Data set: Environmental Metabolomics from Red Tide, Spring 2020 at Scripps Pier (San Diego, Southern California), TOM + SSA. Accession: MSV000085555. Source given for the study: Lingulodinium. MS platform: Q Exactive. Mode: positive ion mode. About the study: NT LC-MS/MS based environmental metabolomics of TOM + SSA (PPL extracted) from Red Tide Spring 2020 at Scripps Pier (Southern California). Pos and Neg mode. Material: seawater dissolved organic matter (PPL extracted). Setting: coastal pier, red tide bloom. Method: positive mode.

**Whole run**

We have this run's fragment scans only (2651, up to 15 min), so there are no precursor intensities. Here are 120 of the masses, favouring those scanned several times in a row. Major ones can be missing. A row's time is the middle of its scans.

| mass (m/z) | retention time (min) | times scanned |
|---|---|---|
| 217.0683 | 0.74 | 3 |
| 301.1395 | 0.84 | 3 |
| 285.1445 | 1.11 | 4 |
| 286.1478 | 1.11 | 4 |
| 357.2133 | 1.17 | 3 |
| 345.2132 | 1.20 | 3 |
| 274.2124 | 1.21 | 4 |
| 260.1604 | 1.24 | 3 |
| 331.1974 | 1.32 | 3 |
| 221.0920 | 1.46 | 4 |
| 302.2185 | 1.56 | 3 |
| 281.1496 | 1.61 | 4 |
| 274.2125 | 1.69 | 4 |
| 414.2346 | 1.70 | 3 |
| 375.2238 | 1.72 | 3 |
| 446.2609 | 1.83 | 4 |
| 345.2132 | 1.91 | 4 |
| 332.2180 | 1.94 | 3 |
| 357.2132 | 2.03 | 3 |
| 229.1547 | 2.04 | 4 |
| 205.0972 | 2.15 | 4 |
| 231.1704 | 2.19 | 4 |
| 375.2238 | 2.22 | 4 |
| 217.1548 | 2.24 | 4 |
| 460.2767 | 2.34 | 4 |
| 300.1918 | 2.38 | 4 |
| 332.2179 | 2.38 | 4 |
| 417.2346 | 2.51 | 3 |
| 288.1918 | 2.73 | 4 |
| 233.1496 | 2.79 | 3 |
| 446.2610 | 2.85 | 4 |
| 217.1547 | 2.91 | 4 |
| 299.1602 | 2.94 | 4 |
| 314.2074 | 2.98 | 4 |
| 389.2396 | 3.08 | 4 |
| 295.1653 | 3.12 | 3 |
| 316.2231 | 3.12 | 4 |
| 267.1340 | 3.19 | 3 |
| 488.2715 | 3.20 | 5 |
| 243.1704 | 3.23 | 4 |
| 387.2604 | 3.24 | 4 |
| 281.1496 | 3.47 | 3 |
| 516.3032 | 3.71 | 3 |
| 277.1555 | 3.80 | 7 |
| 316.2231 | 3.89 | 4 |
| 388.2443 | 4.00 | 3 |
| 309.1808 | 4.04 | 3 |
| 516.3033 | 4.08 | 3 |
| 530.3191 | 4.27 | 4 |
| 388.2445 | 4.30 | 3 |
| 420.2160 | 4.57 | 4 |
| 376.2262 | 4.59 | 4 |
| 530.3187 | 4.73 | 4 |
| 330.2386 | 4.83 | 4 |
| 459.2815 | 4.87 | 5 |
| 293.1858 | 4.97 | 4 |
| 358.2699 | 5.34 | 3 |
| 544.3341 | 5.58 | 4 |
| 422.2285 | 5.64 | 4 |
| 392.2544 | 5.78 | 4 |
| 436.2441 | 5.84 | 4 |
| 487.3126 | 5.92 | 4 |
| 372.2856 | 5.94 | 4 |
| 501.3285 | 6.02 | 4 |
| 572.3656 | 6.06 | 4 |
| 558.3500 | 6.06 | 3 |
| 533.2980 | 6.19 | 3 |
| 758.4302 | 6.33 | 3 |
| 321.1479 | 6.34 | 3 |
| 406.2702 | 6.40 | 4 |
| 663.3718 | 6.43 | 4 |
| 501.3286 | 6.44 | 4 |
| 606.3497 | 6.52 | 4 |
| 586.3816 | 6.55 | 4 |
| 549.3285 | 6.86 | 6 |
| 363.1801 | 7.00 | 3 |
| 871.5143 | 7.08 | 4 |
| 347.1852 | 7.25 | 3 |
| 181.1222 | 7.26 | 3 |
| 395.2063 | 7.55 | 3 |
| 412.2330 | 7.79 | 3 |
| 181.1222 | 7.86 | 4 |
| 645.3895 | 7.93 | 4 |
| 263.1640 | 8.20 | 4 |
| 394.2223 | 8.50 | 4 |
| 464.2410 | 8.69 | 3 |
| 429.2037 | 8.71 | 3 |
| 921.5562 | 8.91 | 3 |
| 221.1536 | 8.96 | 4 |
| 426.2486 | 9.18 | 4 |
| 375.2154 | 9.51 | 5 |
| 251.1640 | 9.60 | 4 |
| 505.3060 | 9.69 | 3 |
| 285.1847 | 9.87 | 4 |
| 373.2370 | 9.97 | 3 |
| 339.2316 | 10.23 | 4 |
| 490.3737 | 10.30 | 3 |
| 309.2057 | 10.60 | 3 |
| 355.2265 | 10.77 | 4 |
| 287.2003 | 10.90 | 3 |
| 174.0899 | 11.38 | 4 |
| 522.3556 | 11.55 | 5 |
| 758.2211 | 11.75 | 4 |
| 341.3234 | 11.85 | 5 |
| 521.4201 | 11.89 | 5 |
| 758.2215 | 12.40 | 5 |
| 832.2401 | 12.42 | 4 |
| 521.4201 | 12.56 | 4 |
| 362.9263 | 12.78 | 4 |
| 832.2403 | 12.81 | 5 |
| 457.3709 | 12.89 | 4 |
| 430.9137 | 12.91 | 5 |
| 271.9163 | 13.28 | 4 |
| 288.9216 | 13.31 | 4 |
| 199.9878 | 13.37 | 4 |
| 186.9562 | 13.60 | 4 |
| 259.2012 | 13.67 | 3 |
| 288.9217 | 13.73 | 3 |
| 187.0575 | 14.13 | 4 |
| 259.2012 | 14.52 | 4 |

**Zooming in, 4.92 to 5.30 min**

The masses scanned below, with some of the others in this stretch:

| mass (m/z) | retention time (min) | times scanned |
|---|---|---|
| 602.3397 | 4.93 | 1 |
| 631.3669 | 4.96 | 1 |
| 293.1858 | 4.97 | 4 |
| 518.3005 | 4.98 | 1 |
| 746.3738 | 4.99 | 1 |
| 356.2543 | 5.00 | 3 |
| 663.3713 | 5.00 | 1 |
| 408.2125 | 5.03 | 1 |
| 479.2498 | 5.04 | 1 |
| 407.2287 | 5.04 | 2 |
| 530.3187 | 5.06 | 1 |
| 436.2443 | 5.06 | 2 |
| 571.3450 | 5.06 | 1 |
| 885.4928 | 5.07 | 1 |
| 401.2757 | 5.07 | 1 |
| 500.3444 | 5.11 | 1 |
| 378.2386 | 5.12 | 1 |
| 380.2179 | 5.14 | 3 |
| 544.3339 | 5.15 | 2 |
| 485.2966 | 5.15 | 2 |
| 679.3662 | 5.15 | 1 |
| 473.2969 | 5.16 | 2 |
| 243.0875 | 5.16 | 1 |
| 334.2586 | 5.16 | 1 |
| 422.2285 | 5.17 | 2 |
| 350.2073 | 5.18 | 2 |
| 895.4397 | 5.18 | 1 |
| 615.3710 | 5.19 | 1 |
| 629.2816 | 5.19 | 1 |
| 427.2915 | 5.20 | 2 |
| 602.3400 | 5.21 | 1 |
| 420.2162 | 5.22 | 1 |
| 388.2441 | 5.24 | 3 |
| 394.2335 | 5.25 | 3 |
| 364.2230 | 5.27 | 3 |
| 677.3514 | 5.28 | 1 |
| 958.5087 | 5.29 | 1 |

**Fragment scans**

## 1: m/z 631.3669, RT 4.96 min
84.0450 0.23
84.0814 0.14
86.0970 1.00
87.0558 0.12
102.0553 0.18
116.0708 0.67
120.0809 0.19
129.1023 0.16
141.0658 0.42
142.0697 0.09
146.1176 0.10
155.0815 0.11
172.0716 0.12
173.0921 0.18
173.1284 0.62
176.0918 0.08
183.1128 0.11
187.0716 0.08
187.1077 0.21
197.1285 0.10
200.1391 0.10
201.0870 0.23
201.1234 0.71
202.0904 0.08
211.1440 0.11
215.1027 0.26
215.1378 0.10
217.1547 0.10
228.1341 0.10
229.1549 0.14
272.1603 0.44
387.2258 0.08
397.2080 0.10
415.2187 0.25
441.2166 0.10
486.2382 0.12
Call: C28H51N6O10+; most likely C28H50N6O10 as [M+H]+. No structure assigned. A better scan would help confirm this. Confidence 0.71.
Peak assignments: 415.2187 = C18H31N4O7+; 272.1603 = C12H22N3O4+; 229.1549 = C11H21N2O3+; 228.1341 = C10H18N3O3+; 217.1547 = C10H21N2O3+; 215.1027 = C9H15N2O4+; 211.1440 = C11H19N2O2+; 201.1234 = C9H17N2O3+; 201.0870 = C8H13N2O4+; 200.1391 = C9H18N3O2+; 197.1285 = C10H17N2O2+; 187.1077 = C8H15N2O3+; 187.0716 = C7H11N2O4+; 183.1128 = C9H15N2O2+; 176.0918 = C7H14NO4+; 173.1284 = C8H17N2O2+; 173.0921 = C7H13N2O3+; 172.0716 = C6H10N3O3+; 155.0815 = C7H11N2O2+; 146.1176 = C7H16NO2+; 141.0658 = C6H9N2O2+; 116.0708 = C5H10NO2+; 102.0553 = C4H8NO2+; 87.0558 = C3H7N2O+; 86.0970 = C5H12N+; 84.0814 = C5H10N+; 84.0450 = C4H6NO+

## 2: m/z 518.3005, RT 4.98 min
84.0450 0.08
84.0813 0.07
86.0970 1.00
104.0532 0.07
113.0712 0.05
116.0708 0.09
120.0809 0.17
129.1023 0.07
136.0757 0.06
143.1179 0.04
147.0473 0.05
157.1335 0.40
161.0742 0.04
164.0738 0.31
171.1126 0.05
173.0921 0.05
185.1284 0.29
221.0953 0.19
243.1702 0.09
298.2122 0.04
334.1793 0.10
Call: Small ions: 157.1335 C8H17N2O+, 136.0757 C8H10NO+, 116.0708 C5H10NO2+, 113.0712 C5H9N2O+, 86.0970 C5H12N+, 84.0813 C5H10N+, 84.0450 C4H6NO+.

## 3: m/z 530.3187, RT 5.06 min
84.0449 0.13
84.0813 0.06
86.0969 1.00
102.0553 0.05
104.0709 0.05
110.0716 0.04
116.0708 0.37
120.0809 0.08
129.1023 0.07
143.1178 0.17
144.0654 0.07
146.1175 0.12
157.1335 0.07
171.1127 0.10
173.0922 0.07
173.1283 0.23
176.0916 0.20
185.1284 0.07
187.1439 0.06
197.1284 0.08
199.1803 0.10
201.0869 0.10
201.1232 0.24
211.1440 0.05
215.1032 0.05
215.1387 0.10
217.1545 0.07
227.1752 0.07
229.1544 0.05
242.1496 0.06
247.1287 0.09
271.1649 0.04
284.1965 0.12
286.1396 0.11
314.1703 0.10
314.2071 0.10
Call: Ion formula probably C24H44N5O8+. A better scan would help confirm this. Confidence 0.75.
Peak assignments: 314.2071 = C15H28N3O4+; 286.1396 = C12H20N3O5+; 284.1965 = C14H26N3O3+; 271.1649 = C13H23N2O4+; 247.1287 = C10H19N2O5+; 242.1496 = C11H20N3O3+; 229.1544 = C11H21N2O3+; 227.1752 = C12H23N2O2+; 217.1545 = C10H21N2O3+; 215.1387 = C10H19N2O3+; 215.1032 = C9H15N2O4+; 211.1440 = C11H19N2O2+; 201.1232 = C9H17N2O3+; 201.0869 = C8H13N2O4+; 199.1803 = C11H23N2O+; 197.1284 = C10H17N2O2+; 187.1439 = C9H19N2O2+; 185.1284 = C9H17N2O2+; 176.0916 = C7H14NO4+; 173.1283 = C8H17N2O2+; 173.0922 = C7H13N2O3+; 171.1127 = C8H15N2O2+; 157.1335 = C8H17N2O+; 146.1175 = C7H16NO2+; 144.0654 = C6H10NO3+; 143.1178 = C7H15N2O+; 116.0708 = C5H10NO2+; 110.0716 = C5H8N3+; 104.0709 = C4H10NO2+; 102.0553 = C4H8NO2+; 86.0969 = C5H12N+; 84.0813 = C5H10N+; 84.0449 = C4H6NO+

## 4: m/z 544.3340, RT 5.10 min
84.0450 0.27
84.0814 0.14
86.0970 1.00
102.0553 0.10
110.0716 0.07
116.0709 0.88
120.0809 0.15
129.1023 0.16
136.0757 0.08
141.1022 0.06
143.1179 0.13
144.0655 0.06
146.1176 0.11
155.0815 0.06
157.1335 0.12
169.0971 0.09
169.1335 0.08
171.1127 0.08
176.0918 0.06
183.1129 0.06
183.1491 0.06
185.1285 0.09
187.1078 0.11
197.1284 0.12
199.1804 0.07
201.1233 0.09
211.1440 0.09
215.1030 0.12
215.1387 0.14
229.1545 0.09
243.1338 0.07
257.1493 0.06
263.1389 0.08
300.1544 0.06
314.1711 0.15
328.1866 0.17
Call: C25H46N5O8+; most likely C25H45N5O8 as [M+H]+. No structure assigned. A better scan would help confirm this. Confidence 0.77.
Peak assignments: 328.1866 = C15H26N3O5+; 314.1711 = C14H24N3O5+; 263.1389 = C14H19N2O3+; 257.1493 = C12H21N2O4+; 243.1338 = C11H19N2O4+; 229.1545 = C11H21N2O3+; 215.1387 = C10H19N2O3+; 215.1030 = C9H15N2O4+; 211.1440 = C11H19N2O2+; 201.1233 = C9H17N2O3+; 199.1804 = C11H23N2O+; 197.1284 = C10H17N2O2+; 187.1078 = C8H15N2O3+; 185.1285 = C9H17N2O2+; 183.1491 = C10H19N2O+; 183.1129 = C9H15N2O2+; 176.0918 = C7H14NO4+; 171.1127 = C8H15N2O2+; 169.1335 = C9H17N2O+; 169.0971 = C8H13N2O2+; 157.1335 = C8H17N2O+; 155.0815 = C7H11N2O2+; 146.1176 = C7H16NO2+; 144.0655 = C6H10NO3+; 143.1179 = C7H15N2O+; 141.1022 = C7H13N2O+; 136.0757 = C8H10NO+; 116.0709 = C5H10NO2+; 110.0716 = C5H8N3+; 102.0553 = C4H8NO2+; 86.0970 = C5H12N+; 84.0814 = C5H10N+; 84.0450 = C4H6NO+

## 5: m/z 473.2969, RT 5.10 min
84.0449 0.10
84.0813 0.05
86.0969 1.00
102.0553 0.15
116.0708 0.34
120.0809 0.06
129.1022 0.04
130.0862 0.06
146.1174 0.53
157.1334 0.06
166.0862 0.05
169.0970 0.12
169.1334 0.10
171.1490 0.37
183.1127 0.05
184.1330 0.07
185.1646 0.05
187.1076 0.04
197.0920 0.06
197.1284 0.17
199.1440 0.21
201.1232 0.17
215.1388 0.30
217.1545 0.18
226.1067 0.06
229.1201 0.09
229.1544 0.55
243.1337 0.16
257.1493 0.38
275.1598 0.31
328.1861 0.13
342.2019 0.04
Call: C22H41N4O7+; most likely C22H40N4O7 as [M+H]+. No structure assigned. A better scan would help confirm this. Confidence 0.85.
Peak assignments: 342.2019 = C16H28N3O5+; 328.1861 = C15H26N3O5+; 275.1598 = C12H23N2O5+; 257.1493 = C12H21N2O4+; 243.1337 = C11H19N2O4+; 229.1544 = C11H21N2O3+; 226.1067 = C11H16NO4+; 217.1545 = C10H21N2O3+; 215.1388 = C10H19N2O3+; 201.1232 = C9H17N2O3+; 199.1440 = C10H19N2O2+; 197.1284 = C10H17N2O2+; 197.0920 = C9H13N2O3+; 187.1076 = C8H15N2O3+; 185.1646 = C10H21N2O+; 184.1330 = C10H18NO2+; 183.1127 = C9H15N2O2+; 171.1490 = C9H19N2O+; 169.1334 = C9H17N2O+; 169.0970 = C8H13N2O2+; 166.0862 = C9H12NO2+; 157.1334 = C8H17N2O+; 146.1174 = C7H16NO2+; 130.0862 = C6H12NO2+; 116.0708 = C5H10NO2+; 102.0553 = C4H8NO2+; 86.0969 = C5H12N+; 84.0813 = C5H10N+; 84.0449 = C4H6NO+

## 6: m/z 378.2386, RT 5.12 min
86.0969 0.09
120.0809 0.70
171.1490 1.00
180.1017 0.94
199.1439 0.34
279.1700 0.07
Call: C20H32N3O4+; most likely C20H31N3O4 as [M+H]+. No structure assigned. Confidence 0.99. Likely class: Polypeptides.
Peak assignments: 279.1700 = C15H23N2O3+ (loss of C5H9NO); 199.1439 = C10H19N2O2+; 180.1017 = C10H14NO2+; 171.1490 = C9H19N2O+; 86.0969 = C5H12N+
Candidates for C20H31N3O4 [M+H]+, with the chance of each: COC(=O)C(Cc1ccccc1)NC(=O)C(NC(=O)C(N)C(C)C)C(C)C (in silico) (21%); not listed (79%)

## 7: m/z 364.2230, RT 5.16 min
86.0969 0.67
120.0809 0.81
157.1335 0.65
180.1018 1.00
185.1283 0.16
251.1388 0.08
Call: C19H30N3O4+; most likely C19H29N3O4 as [M+H]+. No structure assigned. Confidence 1.00.
Peak assignments: 251.1388 = C13H19N2O3+; 185.1283 = C9H17N2O2+; 180.1018 = C10H14NO2+; 157.1335 = C8H17N2O+; 86.0969 = C5H12N+
Candidates for C19H29N3O4 [M+H]+, with the chance of each: COC(=O)C(Cc1ccccc1)NC(=O)C(C)NC(=O)C(N)CC(C)C (in silico) (14%); COC(=O)C(Cc1ccccc1)NC(=O)C(CC(C)C)NC(=O)C(C)N (in silico) (4%); not listed (82%)

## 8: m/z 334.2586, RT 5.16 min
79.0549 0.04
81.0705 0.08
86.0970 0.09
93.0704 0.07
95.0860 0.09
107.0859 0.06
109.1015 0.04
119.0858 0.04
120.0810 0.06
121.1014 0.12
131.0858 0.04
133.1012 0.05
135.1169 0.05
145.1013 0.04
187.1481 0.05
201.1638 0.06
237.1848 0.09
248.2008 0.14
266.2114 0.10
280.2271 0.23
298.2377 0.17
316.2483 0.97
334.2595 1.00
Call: C17H36NO5+; most likely C17H35NO5 as [M+H]+. No structure assigned. Confidence 0.83.
Peak assignments: 334.2595 = precursor; 316.2483 = C17H34NO4+ (loss of H2O); 298.2377 = C17H32NO3+ (loss of 2 H2O); 280.2271 = C17H30NO2+ (loss of 3 H2O); 266.2114 = C16H28NO2+; 248.2008 = C16H26NO+; 237.1848 = C15H25O2+; 201.1638 = C15H21+; 187.1481 = C14H19+; 145.1013 = C11H13+; 135.1169 = C10H15+; 133.1012 = C10H13+; 131.0858 = C10H11+; 121.1014 = C9H13+; 119.0858 = C9H11+; 109.1015 = C8H13+; 107.0859 = C8H11+; 95.0860 = C7H11+; 93.0704 = C7H9+; 86.0970 = C5H12N+; 81.0705 = C6H9+; 79.0549 = C6H7+

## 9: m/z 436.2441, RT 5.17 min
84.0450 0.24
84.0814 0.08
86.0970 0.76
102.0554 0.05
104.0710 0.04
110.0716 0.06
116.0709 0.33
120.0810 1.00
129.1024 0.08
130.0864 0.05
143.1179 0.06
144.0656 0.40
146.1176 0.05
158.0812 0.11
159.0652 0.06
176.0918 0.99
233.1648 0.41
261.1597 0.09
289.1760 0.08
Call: C22H34N3O6+; most likely C22H33N3O6 as [M+H]+. No structure assigned. Confidence 0.99. Likely class: Polypeptides.
Peak assignments: 289.1760 = C13H25N2O5+; 261.1597 = C15H21N2O2+; 233.1648 = C14H21N2O+; 176.0918 = C7H14NO4+; 159.0652 = C7H11O4+; 158.0812 = C7H12NO3+; 146.1176 = C7H16NO2+; 144.0656 = C6H10NO3+; 143.1179 = C7H15N2O+; 130.0864 = C6H12NO2+; 116.0709 = C5H10NO2+; 110.0716 = C5H8N3+; 104.0710 = C4H10NO2+; 102.0554 = C4H8NO2+; 86.0970 = C5H12N+; 84.0814 = C5H10N+; 84.0450 = C4H6NO+

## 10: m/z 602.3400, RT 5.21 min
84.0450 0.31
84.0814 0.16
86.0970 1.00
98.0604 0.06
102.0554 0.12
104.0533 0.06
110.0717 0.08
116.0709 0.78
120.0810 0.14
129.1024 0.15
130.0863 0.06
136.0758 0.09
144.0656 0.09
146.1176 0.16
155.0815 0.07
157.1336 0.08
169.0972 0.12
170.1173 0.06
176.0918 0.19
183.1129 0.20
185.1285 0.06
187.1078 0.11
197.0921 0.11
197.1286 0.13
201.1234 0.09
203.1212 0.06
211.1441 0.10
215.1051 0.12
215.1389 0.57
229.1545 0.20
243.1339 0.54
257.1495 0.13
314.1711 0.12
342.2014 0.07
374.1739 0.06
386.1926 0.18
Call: Ion formula probably C27H48N5O10+. Confidence 0.59.
Peak assignments: 386.1926 = C17H28N3O7+; 314.1711 = C14H24N3O5+; 257.1495 = C12H21N2O4+; 243.1339 = C11H19N2O4+; 229.1545 = C11H21N2O3+; 215.1389 = C10H19N2O3+; 215.1051 = C12H13N3O+•; 211.1441 = C11H19N2O2+; 201.1234 = C9H17N2O3+; 197.1286 = C10H17N2O2+; 197.0921 = C9H13N2O3+; 187.1078 = C8H15N2O3+; 185.1285 = C9H17N2O2+; 183.1129 = C9H15N2O2+; 176.0918 = C7H14NO4+; 170.1173 = C9H16NO2+; 169.0972 = C8H13N2O2+; 157.1336 = C8H17N2O+; 155.0815 = C7H11N2O2+; 146.1176 = C7H16NO2+; 144.0656 = C6H10NO3+; 136.0758 = C8H10NO+; 130.0863 = C6H12NO2+; 116.0709 = C5H10NO2+; 110.0717 = C5H8N3+; 102.0554 = C4H8NO2+; 98.0604 = C5H8NO+; 86.0970 = C5H12N+; 84.0814 = C5H10N+; 84.0450 = C4H6NO+

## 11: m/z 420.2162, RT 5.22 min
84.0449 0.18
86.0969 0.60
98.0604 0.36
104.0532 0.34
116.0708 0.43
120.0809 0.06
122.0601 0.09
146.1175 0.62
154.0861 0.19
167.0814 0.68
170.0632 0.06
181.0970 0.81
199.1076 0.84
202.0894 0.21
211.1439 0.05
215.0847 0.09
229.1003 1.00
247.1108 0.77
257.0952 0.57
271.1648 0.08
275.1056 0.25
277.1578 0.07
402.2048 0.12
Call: C18H34N3O6S+; most likely C18H33N3O6S as [M+H]+. No structure assigned. Confidence 0.99.
Peak assignments: 402.2048 = C18H32N3O5S+ (loss of H2O); 277.1578 = C12H25N2O3S+; 275.1056 = C11H19N2O4S+; 271.1648 = C13H23N2O4+; 257.0952 = C11H17N2O3S+; 247.1108 = C10H19N2O3S+; 229.1003 = C10H17N2O2S+; 215.0847 = C9H15N2O2S+; 211.1439 = C11H19N2O2+; 202.0894 = C9H16NO2S+; 199.1076 = C9H15N2O3+; 181.0970 = C9H13N2O2+; 170.0632 = C8H12NOS+; 167.0814 = C8H11N2O2+; 154.0861 = C8H12NO2+; 146.1175 = C7H16NO2+; 122.0601 = C7H8NO+; 116.0708 = C5H10NO2+; 104.0532 = C4H10NS+; 98.0604 = C5H8NO+; 86.0969 = C5H12N+; 84.0449 = C4H6NO+

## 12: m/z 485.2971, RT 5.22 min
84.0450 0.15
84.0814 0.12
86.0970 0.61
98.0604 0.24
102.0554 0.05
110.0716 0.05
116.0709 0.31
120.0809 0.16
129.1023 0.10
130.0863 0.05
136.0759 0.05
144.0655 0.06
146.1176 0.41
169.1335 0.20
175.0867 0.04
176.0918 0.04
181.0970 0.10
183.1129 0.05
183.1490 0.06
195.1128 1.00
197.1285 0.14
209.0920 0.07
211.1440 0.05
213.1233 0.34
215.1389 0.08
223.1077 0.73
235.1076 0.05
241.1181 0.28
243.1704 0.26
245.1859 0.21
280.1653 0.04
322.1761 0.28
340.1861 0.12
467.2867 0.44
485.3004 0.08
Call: Ion formula probably C23H41N4O7+. Confidence 0.65.
Peak assignments: 485.3004 = precursor; 467.2867 = C23H39N4O6+ (loss of H2O); 340.1861 = C16H26N3O5+; 322.1761 = C16H24N3O4+; 280.1653 = C14H22N3O3+; 245.1859 = C12H25N2O3+; 243.1704 = C12H23N2O3+; 241.1181 = C11H17N2O4+; 235.1076 = C12H15N2O3+; 223.1077 = C11H15N2O3+; 215.1389 = C10H19N2O3+; 213.1233 = C10H17N2O3+; 211.1440 = C11H19N2O2+; 209.0920 = C10H13N2O3+; 197.1285 = C10H17N2O2+; 195.1128 = C10H15N2O2+; 183.1490 = C10H19N2O+; 183.1129 = C9H15N2O2+; 181.0970 = C9H13N2O2+; 176.0918 = C7H14NO4+; 175.0867 = C10H11N2O+; 169.1335 = C9H17N2O+; 146.1176 = C7H16NO2+; 144.0655 = C6H10NO3+; 136.0759 = C8H10NO+; 130.0863 = C6H12NO2+; 116.0709 = C5H10NO2+; 110.0716 = C5H8N3+; 102.0554 = C4H8NO2+; 98.0604 = C5H8NO+; 86.0970 = C5H12N+; 84.0814 = C5H10N+; 84.0450 = C4H6NO+

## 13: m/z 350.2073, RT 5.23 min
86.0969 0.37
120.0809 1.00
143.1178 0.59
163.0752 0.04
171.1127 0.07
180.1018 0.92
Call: C18H28N3O4+; most likely C18H27N3O4 as [M+H]+. No structure assigned. Confidence 0.97.
Peak assignments: 180.1018 = C10H14NO2+; 171.1127 = C8H15N2O2+; 163.0752 = C10H11O2+; 143.1178 = C7H15N2O+; 86.0969 = C5H12N+

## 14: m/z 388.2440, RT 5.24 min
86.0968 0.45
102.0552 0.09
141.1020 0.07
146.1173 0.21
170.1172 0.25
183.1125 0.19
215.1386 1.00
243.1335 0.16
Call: C18H34N3O6+; most likely C18H33N3O6 as [M+H]+. No structure assigned. Confidence 0.99.
Peak assignments: 243.1335 = C11H19N2O4+; 215.1386 = C10H19N2O3+; 183.1125 = C9H15N2O2+; 170.1172 = C9H16NO2+; 146.1173 = C7H16NO2+; 141.1020 = C7H13N2O+; 102.0552 = C4H8NO2+; 86.0968 = C5H12N+

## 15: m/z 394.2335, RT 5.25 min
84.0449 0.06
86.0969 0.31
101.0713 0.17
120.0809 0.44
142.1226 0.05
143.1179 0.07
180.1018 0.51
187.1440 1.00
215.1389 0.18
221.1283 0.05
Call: C20H32N3O5+; most likely C20H31N3O5 as [M+H]+. No structure assigned. Confidence 1.00. Likely class: Polypeptides.
Peak assignments: 221.1283 = C12H17N2O2+; 215.1389 = C10H19N2O3+; 187.1440 = C9H19N2O2+; 180.1018 = C10H14NO2+; 143.1179 = C7H15N2O+; 142.1226 = C8H16NO+; 101.0713 = C4H9N2O+; 86.0969 = C5H12N+; 84.0449 = C4H6NO+
Candidates for C20H31N3O5 [M+H]+, with the chance of each: COC(=O)C(Cc1ccccc1)NC(=O)C(CC(C)C)NC(=O)C(N)C(C)O (in silico) (12%); CCC(C)C(NC(=O)C(N)C(C)O)C(=O)NC(Cc1ccccc1)C(=O)OC (in silico) (5%); not listed (83%)

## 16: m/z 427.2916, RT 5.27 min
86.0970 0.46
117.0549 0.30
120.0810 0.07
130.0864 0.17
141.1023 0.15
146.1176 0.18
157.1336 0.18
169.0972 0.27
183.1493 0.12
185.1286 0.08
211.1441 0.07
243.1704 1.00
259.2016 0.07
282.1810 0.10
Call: The ion is C21H39N4O5+. Another ion of the same compound would help confirm this. Confidence 0.92.
Peak assignments: 282.1810 = C14H24N3O3+; 259.2016 = C13H27N2O3+; 243.1704 = C12H23N2O3+; 211.1441 = C11H19N2O2+; 185.1286 = C9H17N2O2+; 183.1493 = C10H19N2O+; 169.0972 = C8H13N2O2+; 157.1336 = C8H17N2O+; 146.1176 = C7H16NO2+; 141.1023 = C7H13N2O+; 130.0864 = C6H12NO2+; 117.0549 = C5H9O3+; 86.0970 = C5H12N+

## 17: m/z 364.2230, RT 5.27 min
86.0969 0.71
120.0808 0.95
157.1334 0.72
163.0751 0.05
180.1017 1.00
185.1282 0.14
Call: C19H30N3O4+; most likely C19H29N3O4 as [M+H]+. No structure assigned. Confidence 1.00.
Peak assignments: 185.1282 = C9H17N2O2+; 180.1017 = C10H14NO2+; 163.0751 = C10H11O2+; 157.1334 = C8H17N2O+; 86.0969 = C5H12N+
Candidates for C19H29N3O4 [M+H]+, with the chance of each: COC(=O)C(Cc1ccccc1)NC(=O)C(C)NC(=O)C(N)CC(C)C (in silico) (14%); COC(=O)C(Cc1ccccc1)NC(=O)C(CC(C)C)NC(=O)C(C)N (in silico) (4%); not listed (82%)

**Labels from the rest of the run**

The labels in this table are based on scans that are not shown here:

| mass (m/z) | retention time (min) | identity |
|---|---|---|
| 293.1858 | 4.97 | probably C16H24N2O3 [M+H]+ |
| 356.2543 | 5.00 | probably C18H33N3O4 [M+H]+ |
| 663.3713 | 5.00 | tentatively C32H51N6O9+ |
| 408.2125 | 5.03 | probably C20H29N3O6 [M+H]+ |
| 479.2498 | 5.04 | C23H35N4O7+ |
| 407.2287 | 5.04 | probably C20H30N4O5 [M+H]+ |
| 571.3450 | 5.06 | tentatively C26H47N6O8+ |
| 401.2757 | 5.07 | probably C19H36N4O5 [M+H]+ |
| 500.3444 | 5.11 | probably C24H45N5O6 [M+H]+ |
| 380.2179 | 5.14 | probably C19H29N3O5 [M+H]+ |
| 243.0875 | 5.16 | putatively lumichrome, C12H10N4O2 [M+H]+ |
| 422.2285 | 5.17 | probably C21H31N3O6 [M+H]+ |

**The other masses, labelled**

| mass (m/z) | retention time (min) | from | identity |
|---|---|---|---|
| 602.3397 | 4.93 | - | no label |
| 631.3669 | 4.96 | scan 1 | probably C28H50N6O10 [M+H]+ |
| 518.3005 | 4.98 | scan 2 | no label |
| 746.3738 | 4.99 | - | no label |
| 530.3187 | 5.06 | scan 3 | tentatively C24H44N5O8+ |
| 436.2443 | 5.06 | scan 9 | probably C22H33N3O6 [M+H]+ |
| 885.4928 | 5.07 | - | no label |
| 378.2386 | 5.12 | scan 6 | probably C20H31N3O4 [M+H]+ |
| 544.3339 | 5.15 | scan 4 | probably C25H45N5O8 [M+H]+ |
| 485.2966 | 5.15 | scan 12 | tentatively C23H41N4O7+ |
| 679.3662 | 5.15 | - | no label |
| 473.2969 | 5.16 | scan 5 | probably C22H40N4O7 [M+H]+ |
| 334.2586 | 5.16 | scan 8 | probably C17H35NO5 [M+H]+ |
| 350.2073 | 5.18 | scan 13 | probably C18H27N3O4 [M+H]+ |
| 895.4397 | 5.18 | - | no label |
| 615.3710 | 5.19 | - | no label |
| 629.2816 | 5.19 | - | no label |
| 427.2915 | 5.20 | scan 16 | probably C21H39N4O5+ |
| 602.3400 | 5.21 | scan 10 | tentatively C27H48N5O10+ |
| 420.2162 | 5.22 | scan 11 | probably C18H33N3O6S [M+H]+ |
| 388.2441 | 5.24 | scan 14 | probably C18H33N3O6 [M+H]+ |
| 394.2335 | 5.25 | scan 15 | probably C20H31N3O5 [M+H]+ |
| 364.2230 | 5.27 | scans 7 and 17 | probably C19H29N3O4 [M+H]+ |
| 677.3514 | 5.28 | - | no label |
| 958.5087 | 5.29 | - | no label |